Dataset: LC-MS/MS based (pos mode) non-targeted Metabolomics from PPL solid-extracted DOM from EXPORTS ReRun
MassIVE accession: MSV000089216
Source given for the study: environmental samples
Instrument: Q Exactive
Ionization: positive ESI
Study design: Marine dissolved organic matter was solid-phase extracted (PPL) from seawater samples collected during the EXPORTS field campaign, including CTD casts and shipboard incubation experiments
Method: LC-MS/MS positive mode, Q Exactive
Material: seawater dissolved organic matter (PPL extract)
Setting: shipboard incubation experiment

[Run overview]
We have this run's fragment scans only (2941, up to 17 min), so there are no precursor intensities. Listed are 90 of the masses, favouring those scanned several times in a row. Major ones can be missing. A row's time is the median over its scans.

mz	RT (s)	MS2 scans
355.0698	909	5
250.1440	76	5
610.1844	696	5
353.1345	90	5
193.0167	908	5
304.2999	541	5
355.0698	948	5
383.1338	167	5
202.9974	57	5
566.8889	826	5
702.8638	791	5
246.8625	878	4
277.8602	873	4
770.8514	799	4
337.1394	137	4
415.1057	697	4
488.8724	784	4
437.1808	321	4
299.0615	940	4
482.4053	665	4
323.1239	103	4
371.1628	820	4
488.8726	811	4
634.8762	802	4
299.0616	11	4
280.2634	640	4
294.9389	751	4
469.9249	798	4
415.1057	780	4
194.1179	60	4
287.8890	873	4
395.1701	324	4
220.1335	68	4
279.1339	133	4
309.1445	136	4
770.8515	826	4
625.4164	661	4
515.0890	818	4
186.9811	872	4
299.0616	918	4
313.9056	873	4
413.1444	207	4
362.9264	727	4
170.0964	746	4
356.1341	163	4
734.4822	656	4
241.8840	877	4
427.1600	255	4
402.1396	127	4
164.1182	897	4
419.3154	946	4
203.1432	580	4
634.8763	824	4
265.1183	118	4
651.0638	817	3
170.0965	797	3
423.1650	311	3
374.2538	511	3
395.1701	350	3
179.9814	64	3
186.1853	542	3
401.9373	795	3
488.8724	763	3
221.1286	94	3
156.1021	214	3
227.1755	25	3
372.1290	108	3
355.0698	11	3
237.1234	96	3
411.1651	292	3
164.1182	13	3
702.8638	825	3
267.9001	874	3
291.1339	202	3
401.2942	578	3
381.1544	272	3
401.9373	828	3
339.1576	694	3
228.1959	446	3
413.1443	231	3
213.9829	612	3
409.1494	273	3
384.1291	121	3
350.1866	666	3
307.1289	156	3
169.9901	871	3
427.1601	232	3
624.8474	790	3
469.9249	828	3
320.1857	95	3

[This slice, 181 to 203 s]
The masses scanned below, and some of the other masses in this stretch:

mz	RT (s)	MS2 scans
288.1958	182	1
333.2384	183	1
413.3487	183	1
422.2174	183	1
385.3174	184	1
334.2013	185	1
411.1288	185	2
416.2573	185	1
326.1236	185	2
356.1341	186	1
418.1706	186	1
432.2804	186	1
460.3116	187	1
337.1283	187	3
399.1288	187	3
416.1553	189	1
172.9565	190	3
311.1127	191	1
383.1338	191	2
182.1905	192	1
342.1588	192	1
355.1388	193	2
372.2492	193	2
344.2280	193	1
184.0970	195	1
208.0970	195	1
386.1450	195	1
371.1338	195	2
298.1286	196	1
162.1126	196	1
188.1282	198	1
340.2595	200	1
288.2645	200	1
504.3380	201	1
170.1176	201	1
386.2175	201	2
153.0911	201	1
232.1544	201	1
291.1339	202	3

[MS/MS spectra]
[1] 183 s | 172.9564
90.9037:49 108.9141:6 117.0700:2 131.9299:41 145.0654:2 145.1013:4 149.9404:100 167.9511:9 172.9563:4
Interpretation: Reads as inorganic or metal-containing ion. (p = 0.80)

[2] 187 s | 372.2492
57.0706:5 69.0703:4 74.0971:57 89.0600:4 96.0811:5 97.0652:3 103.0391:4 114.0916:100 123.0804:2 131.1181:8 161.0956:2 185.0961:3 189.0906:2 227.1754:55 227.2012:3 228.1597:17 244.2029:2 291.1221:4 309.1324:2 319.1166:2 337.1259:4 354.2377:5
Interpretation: C18H34N3O5+; most likely C18H33N3O5 as [M+H]+. No structure assigned. (p = 0.84).
Peak assignments:
57.0706 C4H9+
74.0971 C4H12N+
96.0811 C6H10N+
114.0916 C6H12NO+
131.1181 C6H15N2O+
227.1754 C12H23N2O2+
228.1597 C12H22NO3+

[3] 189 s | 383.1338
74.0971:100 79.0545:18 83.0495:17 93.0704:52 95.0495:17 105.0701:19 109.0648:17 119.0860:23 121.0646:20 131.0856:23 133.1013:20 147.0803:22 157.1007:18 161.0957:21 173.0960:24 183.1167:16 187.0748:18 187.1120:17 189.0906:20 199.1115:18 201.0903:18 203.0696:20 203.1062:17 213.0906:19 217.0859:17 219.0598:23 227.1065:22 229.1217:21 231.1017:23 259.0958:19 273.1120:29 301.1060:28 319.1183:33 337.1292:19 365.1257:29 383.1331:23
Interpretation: C18H23O9+; most likely C18H22O9 as [M+H]+. No structure assigned. (p = 0.93).
Peak assignments:
79.0545 C6H7+
83.0495 C5H7O+
93.0704 C7H9+
95.0495 C6H7O+
105.0701 C8H9+
109.0648 C7H9O+
119.0860 C9H11+
121.0646 C8H9O+
131.0856 C10H11+
133.1013 C10H13+
147.0803 C10H11O+
157.1007 C12H13+
161.0957 C11H13O+
173.0960 C12H13O+
183.1167 C14H15+
187.1120 C13H15O+
189.0906 C12H13O2+
199.1115 C14H15O+
217.0859 C13H13O3+
227.1065 C15H15O2+
231.1017 C14H15O3+
273.1120 C16H17O4+
319.1183 C17H19O6+ loss of CH2O2 + H2O
337.1292 C17H21O7+ loss of CH2O2
383.1331 C18H23O9+ precursor

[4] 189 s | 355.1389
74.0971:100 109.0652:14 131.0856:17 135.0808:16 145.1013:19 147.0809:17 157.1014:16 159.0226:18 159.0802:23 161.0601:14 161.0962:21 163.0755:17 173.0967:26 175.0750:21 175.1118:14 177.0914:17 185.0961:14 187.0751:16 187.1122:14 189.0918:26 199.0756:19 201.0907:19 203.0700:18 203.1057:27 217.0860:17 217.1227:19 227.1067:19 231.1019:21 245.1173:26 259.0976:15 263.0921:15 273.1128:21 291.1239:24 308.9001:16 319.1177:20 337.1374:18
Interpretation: C17H23O8+; most likely C17H22O8 as [M+H]+. No structure assigned. (p = 0.94).
Peak assignments:
109.0652 C7H9O+
131.0856 C10H11+
135.0808 C9H11O+
145.1013 C11H13+
147.0809 C10H11O+
157.1014 C12H13+
159.0802 C11H11O+
161.0601 C10H9O2+
161.0962 C11H13O+
163.0755 C10H11O2+
173.0967 C12H13O+
175.0750 C11H11O2+
175.1118 C12H15O+
177.0914 C11H13O2+
185.0961 C13H13O+
187.0751 C12H11O2+
187.1122 C13H15O+
189.0918 C12H13O2+
201.0907 C13H13O2+
203.0700 C12H11O3+
217.0860 C13H13O3+
217.1227 C14H17O2+
227.1067 C15H15O2+
231.1019 C14H15O3+
245.1173 C15H17O3+
259.0976 C15H15O4+
263.0921 C14H15O5+ loss of C3H8O3
273.1128 C16H17O4+
291.1239 C16H19O5+ loss of CH2O2 + H2O
319.1177 C17H19O6+ loss of 2 H2O

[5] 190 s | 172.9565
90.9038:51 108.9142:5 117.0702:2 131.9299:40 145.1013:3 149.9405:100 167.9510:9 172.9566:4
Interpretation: Reads as inorganic or metal-containing ion. (p = 0.80)

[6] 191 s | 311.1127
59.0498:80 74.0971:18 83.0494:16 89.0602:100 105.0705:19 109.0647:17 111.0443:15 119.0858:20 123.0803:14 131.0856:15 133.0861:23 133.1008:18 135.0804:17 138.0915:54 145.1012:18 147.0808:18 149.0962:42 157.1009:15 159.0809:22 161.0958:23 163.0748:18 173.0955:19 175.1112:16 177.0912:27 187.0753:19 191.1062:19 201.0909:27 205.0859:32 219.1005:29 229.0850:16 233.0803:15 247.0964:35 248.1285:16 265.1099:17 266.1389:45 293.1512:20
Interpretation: C15H19O7+; most likely C15H18O7 as [M+H]+. No structure assigned. (p = 0.99).
Peak assignments:
59.0498 C3H7O+
83.0494 C5H7O+
89.0602 C4H9O2+
105.0705 C8H9+
109.0647 C7H9O+
111.0443 C6H7O2+
119.0858 C9H11+
123.0803 C8H11O+
131.0856 C10H11+
133.0861 C6H13O3+
133.1008 C10H13+
135.0804 C9H11O+
145.1012 C11H13+
147.0808 C10H11O+
149.0962 C10H13O+
157.1009 C12H13+
159.0809 C11H11O+
161.0958 C11H13O+
177.0912 C11H13O2+
187.0753 C12H11O2+
201.0909 C13H13O2+
205.0859 C12H13O3+
247.0964 C14H15O4+ loss of CH2O2 + H2O

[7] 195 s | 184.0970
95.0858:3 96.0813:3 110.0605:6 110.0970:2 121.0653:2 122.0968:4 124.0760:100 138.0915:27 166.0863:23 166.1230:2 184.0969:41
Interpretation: C9H14NO3+; most likely C9H13NO3 as [M+H]+. No structure assigned. (p = 0.91).
Peak assignments:
110.0605 C6H8NO+ loss of C3H6O2
124.0760 C7H10NO+ loss of C2H4O2
138.0915 C8H12NO+ loss of CH2O2
166.0863 C9H12NO2+ loss of H2O
184.0969 C9H14NO3+ precursor
Candidates for C9H13NO3 [M+H]+, with the chance of each:
CC1(C)OC(=O)C2C(=O)NCCC21: 7%
O=C(O)CC12CCCN1C(=O)CC2 (in silico): 4%
not listed: 89%

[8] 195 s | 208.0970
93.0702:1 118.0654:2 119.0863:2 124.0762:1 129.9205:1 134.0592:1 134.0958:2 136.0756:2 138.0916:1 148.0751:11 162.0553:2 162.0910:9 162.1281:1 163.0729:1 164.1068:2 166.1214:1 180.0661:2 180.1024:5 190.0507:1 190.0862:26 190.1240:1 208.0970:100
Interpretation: Ion formula C11H14NO3+; adduct and structure open. (p = 1.00).
Peak assignments:
93.0702 C7H9+
118.0654 C8H8N+ loss of C3H6O3
119.0863 C9H11+ loss of C2H3NO3
124.0762 C7H10NO+ loss of C4H4O2
136.0756 C8H10NO+ loss of C3H4O2
138.0916 C8H12NO+ loss of C3H2O2
148.0751 C9H10NO+ loss of C2H4O2
162.0553 C9H8NO2+ loss of C2H6O
162.0910 C10H12NO+ loss of CH2O2
164.1068 C10H14NO+ loss of CO2
180.0661 C9H10NO3+ loss of C2H4
180.1024 C10H14NO2+ loss of CO
190.0862 C11H12NO2+ loss of H2O
208.0970 C11H14NO3+ precursor

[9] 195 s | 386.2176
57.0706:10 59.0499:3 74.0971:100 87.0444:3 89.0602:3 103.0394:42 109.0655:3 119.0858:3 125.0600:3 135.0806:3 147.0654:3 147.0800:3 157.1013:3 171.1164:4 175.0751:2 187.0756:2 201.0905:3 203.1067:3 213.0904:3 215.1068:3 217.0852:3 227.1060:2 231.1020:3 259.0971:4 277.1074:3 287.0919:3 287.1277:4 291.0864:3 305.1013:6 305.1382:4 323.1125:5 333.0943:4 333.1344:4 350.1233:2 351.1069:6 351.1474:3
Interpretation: Tentative composition C19H32NO7+. The call may need more than this one scan. (p = 0.57).
Peak assignments:
57.0706 C4H9+
74.0971 C4H12N+
103.0394 C4H7O3+

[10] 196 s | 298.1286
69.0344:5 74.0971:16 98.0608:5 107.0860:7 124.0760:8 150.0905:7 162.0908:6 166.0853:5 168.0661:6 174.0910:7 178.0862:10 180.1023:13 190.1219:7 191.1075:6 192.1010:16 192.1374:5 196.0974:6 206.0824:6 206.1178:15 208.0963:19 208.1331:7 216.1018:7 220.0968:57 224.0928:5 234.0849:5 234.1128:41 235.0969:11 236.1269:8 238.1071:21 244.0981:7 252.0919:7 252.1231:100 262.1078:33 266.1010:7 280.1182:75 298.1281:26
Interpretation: C14H20NO6+; most likely C14H19NO6 as [M+H]+. No structure assigned. (p = 0.84).
Peak assignments:
69.0344 C4H5O+
74.0971 C4H12N+
98.0608 C5H8NO+
107.0860 C8H11+
124.0760 C7H10NO+
162.0908 C10H12NO+
168.0661 C8H10NO3+
174.0910 C11H12NO+
178.0862 C10H12NO2+
180.1023 C10H14NO2+
191.1075 C12H15O2+
196.0974 C10H14NO3+
206.0824 C11H12NO3+ loss of C3H8O3
206.1178 C12H16NO2+ loss of C2H4O4
208.1331 C12H18NO2+ loss of C2H2O4
216.1018 C13H14NO2+
220.0968 C12H14NO3+ loss of C2H6O3
224.0928 C11H14NO4+ loss of C3H6O2
234.1128 C13H16NO3+ loss of CH2O2 + H2O
235.0969 C13H15O4+ loss of CH5NO2
238.1071 C12H16NO4+ loss of C2H4O2
244.0981 C14H14NO3+ loss of 3 H2O
252.1231 C13H18NO4+ loss of CH2O2
262.1078 C14H16NO4+ loss of 2 H2O
280.1182 C14H18NO5+ loss of H2O
298.1281 C14H20NO6+ precursor

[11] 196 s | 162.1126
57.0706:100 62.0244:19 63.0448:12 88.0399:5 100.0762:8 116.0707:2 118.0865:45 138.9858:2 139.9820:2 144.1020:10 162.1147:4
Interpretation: Ion formula C7H16NO3+; adduct and structure open. (p = 1.00). Class: Carboxylic acids and derivatives.
Peak assignments:
57.0706 C4H9+
62.0244 CH4NO2+
63.0448 C2H7O2+ loss of C5H9NO
88.0399 C3H6NO2+ loss of C4H10O
100.0762 C5H10NO+ loss of C2H6O2
118.0865 C5H12NO2+ loss of C2H4O
144.1020 C7H14NO2+ loss of H2O
162.1147 C7H16NO3+ precursor

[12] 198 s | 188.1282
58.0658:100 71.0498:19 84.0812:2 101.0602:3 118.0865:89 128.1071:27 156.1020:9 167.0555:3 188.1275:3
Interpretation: C9H18NO3+; most likely C9H17NO3 as [M+H]+. No structure assigned. (p = 0.96). Class: Carboxylic acids and derivatives.
Peak assignments:
58.0658 C3H8N+
71.0498 C4H7O+
118.0865 C5H12NO2+ loss of C4H6O
128.1071 C7H14NO+ loss of C2H4O2
156.1020 C8H14NO2+ loss of CH4O
188.1275 C9H18NO3+ precursor

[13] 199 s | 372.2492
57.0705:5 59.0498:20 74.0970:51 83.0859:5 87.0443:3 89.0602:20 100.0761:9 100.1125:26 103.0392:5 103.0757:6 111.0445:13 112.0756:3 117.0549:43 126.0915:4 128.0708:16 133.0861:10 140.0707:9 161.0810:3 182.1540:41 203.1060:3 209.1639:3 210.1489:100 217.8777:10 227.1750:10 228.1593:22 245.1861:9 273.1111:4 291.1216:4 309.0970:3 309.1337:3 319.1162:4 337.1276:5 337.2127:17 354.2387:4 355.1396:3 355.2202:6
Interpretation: C18H34N3O5+; most likely C18H33N3O5 as [M+H]+. No structure assigned. (p = 0.73). Class: Fatty Acyls.
Peak assignments:
57.0705 C4H9+
59.0498 C3H7O+
74.0970 C4H12N+
83.0859 C6H11+
100.0761 C5H10NO+
100.1125 C6H14N+
103.0392 C4H7O3+
103.0757 C5H11O2+
111.0445 C6H7O2+
117.0549 C5H9O3+
128.0708 C6H10NO2+
140.0707 C7H10NO2+
182.1540 C11H20NO+
210.1489 C12H20NO2+
228.1593 C12H22NO3+
245.1861 C12H25N2O3+
337.2127 C18H29N2O4+ loss of H2O + NH3
354.2387 C18H32N3O4+ loss of H2O

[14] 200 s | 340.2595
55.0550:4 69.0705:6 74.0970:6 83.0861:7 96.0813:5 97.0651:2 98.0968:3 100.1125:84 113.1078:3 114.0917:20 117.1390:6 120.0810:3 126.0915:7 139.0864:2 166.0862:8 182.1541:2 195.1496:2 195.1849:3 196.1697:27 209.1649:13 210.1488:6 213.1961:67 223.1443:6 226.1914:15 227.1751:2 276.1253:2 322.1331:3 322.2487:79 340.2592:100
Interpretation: C18H34N3O3+; most likely C18H33N3O3 as [M+H]+. No structure assigned. (p = 0.91).
Peak assignments:
55.0550 C4H7+
69.0705 C5H9+
74.0970 C4H12N+
83.0861 C6H11+
96.0813 C6H10N+
100.1125 C6H14N+
114.0917 C6H12NO+
117.1390 C6H17N2+
126.0915 C7H12NO+
166.0862 C9H12NO2+
196.1697 C12H22NO+
209.1649 C12H21N2O+
210.1488 C12H20NO2+
213.1961 C12H25N2O+
223.1443 C12H19N2O2+
226.1914 C12H24N3O+
340.2592 C18H34N3O3+ precursor
Candidates for C18H33N3O3 [M+H]+, with the chance of each:
O=C1CCCCCNC(=O)CCCCC(=O)NCCCCCCN1 (in silico): 17%
O=C1CCCCCNC(=O)CCCCCNC(=O)CCCCCN1: 12%
not listed: 71%

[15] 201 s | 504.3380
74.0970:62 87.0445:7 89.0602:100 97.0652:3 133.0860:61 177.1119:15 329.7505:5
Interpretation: Ion formula C22H50NO11+; adduct and structure open. (p = 0.99). Class: Organooxygen compounds.
Peak assignments:
87.0445 C4H7O2+
89.0602 C4H9O2+
133.0860 C6H13O3+
177.1119 C8H17O4+

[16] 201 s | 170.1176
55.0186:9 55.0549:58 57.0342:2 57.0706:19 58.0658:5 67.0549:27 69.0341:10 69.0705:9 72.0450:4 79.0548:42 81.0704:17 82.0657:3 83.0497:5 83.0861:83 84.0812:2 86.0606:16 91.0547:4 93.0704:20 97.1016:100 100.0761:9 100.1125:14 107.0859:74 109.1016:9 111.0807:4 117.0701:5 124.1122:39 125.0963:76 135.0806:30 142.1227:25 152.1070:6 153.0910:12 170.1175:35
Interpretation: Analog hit: Azelaic acid | O=C(O)CCCCCCCC(=O)O | [M+H-H2O]+ | delta -0.9840 | +HN -O. 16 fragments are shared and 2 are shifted. That gives C9H16NO2+. The link is tentative.
Peak assignments:
55.0186 C3H3O+
55.0549 C4H7+
57.0342 C3H5O+
58.0658 C3H8N+
67.0549 C5H7+
69.0341 C4H5O+
69.0705 C5H9+
72.0450 C3H6NO+ loss of C6H10O
79.0548 C6H7+ loss of C3H9NO2
81.0704 C6H9+ loss of C3H7NO2
82.0657 C5H8N+ loss of C4H8O2
83.0497 C5H7O+ loss of C4H9NO
83.0861 C6H11+ loss of C3H5NO2
86.0606 C4H8NO+ loss of C5H8O
91.0547 C7H7+
93.0704 C7H9+ loss of C2H7NO2
97.1016 C7H13+ loss of C2H3NO2
100.1125 C6H14N+ loss of C3H2O2
107.0859 C8H11+ loss of CH5NO2
111.0807 C7H11O+ loss of C2H5NO
124.1122 C8H14N+ loss of CH2O2
125.0963 C8H13O+ loss of CH3NO
135.0806 C9H11O+ loss of H2O + NH3
170.1175 C9H16NO2+ precursor

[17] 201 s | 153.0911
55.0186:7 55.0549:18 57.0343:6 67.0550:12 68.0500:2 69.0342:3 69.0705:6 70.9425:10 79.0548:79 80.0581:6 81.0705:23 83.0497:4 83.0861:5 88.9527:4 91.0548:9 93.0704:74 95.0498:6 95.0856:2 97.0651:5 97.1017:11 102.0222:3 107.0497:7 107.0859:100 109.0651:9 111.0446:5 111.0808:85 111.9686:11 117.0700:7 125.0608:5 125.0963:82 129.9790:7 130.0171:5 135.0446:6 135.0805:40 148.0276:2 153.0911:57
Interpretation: Ion formula C9H13O2+; adduct and structure open. (p = 1.00).
Peak assignments:
55.0186 C3H3O+ loss of C6H10O
55.0549 C4H7+ loss of C5H6O2
57.0343 C3H5O+ loss of C6H8O
67.0550 C5H7+ loss of C4H6O2
69.0705 C5H9+ loss of C4H4O2
79.0548 C6H7+ loss of C3H6O2
81.0705 C6H9+ loss of C3H4O2
83.0497 C5H7O+ loss of C4H6O
83.0861 C6H11+ loss of C3H2O2
91.0548 C7H7+ loss of C2H6O2
93.0704 C7H9+ loss of C2H4O2
95.0498 C6H7O+ loss of C3H6O
97.0651 C6H9O+ loss of C3H4O
97.1017 C7H13+ loss of C2O2
107.0497 C7H7O+ loss of C2H6O
107.0859 C8H11+ loss of CH2O2
109.0651 C7H9O+ loss of C2H4O
111.0446 C6H7O2+ loss of C3H6
111.0808 C7H11O+ loss of C2H2O
117.0700 C9H9+ loss of 2 H2O
125.0608 C7H9O2+ loss of C2H4
125.0963 C8H13O+ loss of CO
135.0805 C9H11O+ loss of H2O
153.0911 C9H13O2+ precursor

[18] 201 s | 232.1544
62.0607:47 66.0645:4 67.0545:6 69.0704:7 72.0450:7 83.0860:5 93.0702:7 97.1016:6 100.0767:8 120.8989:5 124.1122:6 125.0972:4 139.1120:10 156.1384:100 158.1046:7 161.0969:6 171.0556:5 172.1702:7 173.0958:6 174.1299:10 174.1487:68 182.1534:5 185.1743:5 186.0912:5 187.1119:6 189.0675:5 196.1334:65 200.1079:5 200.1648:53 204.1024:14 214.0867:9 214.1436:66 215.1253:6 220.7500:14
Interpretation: Ion formula C11H22NO4+; adduct and structure open. (p = 1.00).
Peak assignments:
62.0607 C2H8NO+
67.0545 C5H7+
69.0704 C5H9+
72.0450 C3H6NO+
83.0860 C6H11+
93.0702 C7H9+
97.1016 C7H13+
100.0767 C5H10NO+
124.1122 C8H14N+
125.0972 C8H13O+
139.1120 C9H15O+ loss of C2H7NO3
156.1384 C9H18NO+ loss of C2H4O3
161.0969 C11H13O+
174.1487 C9H20NO2+ loss of C2H2O2
196.1334 C11H18NO2+ loss of 2 H2O
214.1436 C11H20NO3+ loss of H2O

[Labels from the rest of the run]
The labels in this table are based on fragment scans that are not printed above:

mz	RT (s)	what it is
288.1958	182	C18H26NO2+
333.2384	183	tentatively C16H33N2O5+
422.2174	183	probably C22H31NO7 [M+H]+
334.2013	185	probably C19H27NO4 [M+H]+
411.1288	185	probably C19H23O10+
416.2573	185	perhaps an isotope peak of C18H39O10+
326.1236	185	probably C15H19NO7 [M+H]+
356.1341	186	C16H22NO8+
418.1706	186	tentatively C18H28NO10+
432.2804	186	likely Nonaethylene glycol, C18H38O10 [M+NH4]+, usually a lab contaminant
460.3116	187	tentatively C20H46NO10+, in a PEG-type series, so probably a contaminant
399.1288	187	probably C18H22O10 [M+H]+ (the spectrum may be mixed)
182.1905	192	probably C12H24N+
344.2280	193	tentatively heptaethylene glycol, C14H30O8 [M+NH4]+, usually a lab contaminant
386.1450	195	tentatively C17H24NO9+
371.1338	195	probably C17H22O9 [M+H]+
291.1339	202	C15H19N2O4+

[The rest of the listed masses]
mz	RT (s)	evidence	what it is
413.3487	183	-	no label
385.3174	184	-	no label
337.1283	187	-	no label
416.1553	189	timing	probably [M+NH4]+ of the molecule that gives 399.1288 (C18H22O10)
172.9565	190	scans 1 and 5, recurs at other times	probably an inorganic or metal-containing ion (perhaps background, or a peak's tail)
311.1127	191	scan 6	probably C15H18O7 [M+H]+
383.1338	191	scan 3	probably C18H22O9 [M+H]+
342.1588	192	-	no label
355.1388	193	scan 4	probably C17H22O8 [M+H]+
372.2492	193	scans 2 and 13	probably C18H33N3O5 [M+H]+
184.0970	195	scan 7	probably C9H13NO3 [M+H]+
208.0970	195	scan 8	C11H14NO3+
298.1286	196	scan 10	probably C14H19NO6 [M+H]+
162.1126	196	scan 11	C7H16NO3+
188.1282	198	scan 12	probably C9H17NO3 [M+H]+
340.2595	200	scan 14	probably C18H33N3O3 [M+H]+
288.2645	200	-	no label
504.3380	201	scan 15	C22H50NO11+, in a PEG-type series, so probably a contaminant
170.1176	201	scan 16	C9H16NO2+
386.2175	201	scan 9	tentatively C19H32NO7+
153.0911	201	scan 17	C9H13O2+
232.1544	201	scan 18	C11H22NO4+

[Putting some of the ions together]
- At 187 s, 2 masses probably come from one molecule, C18H22O10: 399.1288 [M+H]+ and 416.1553 [M+NH4]+.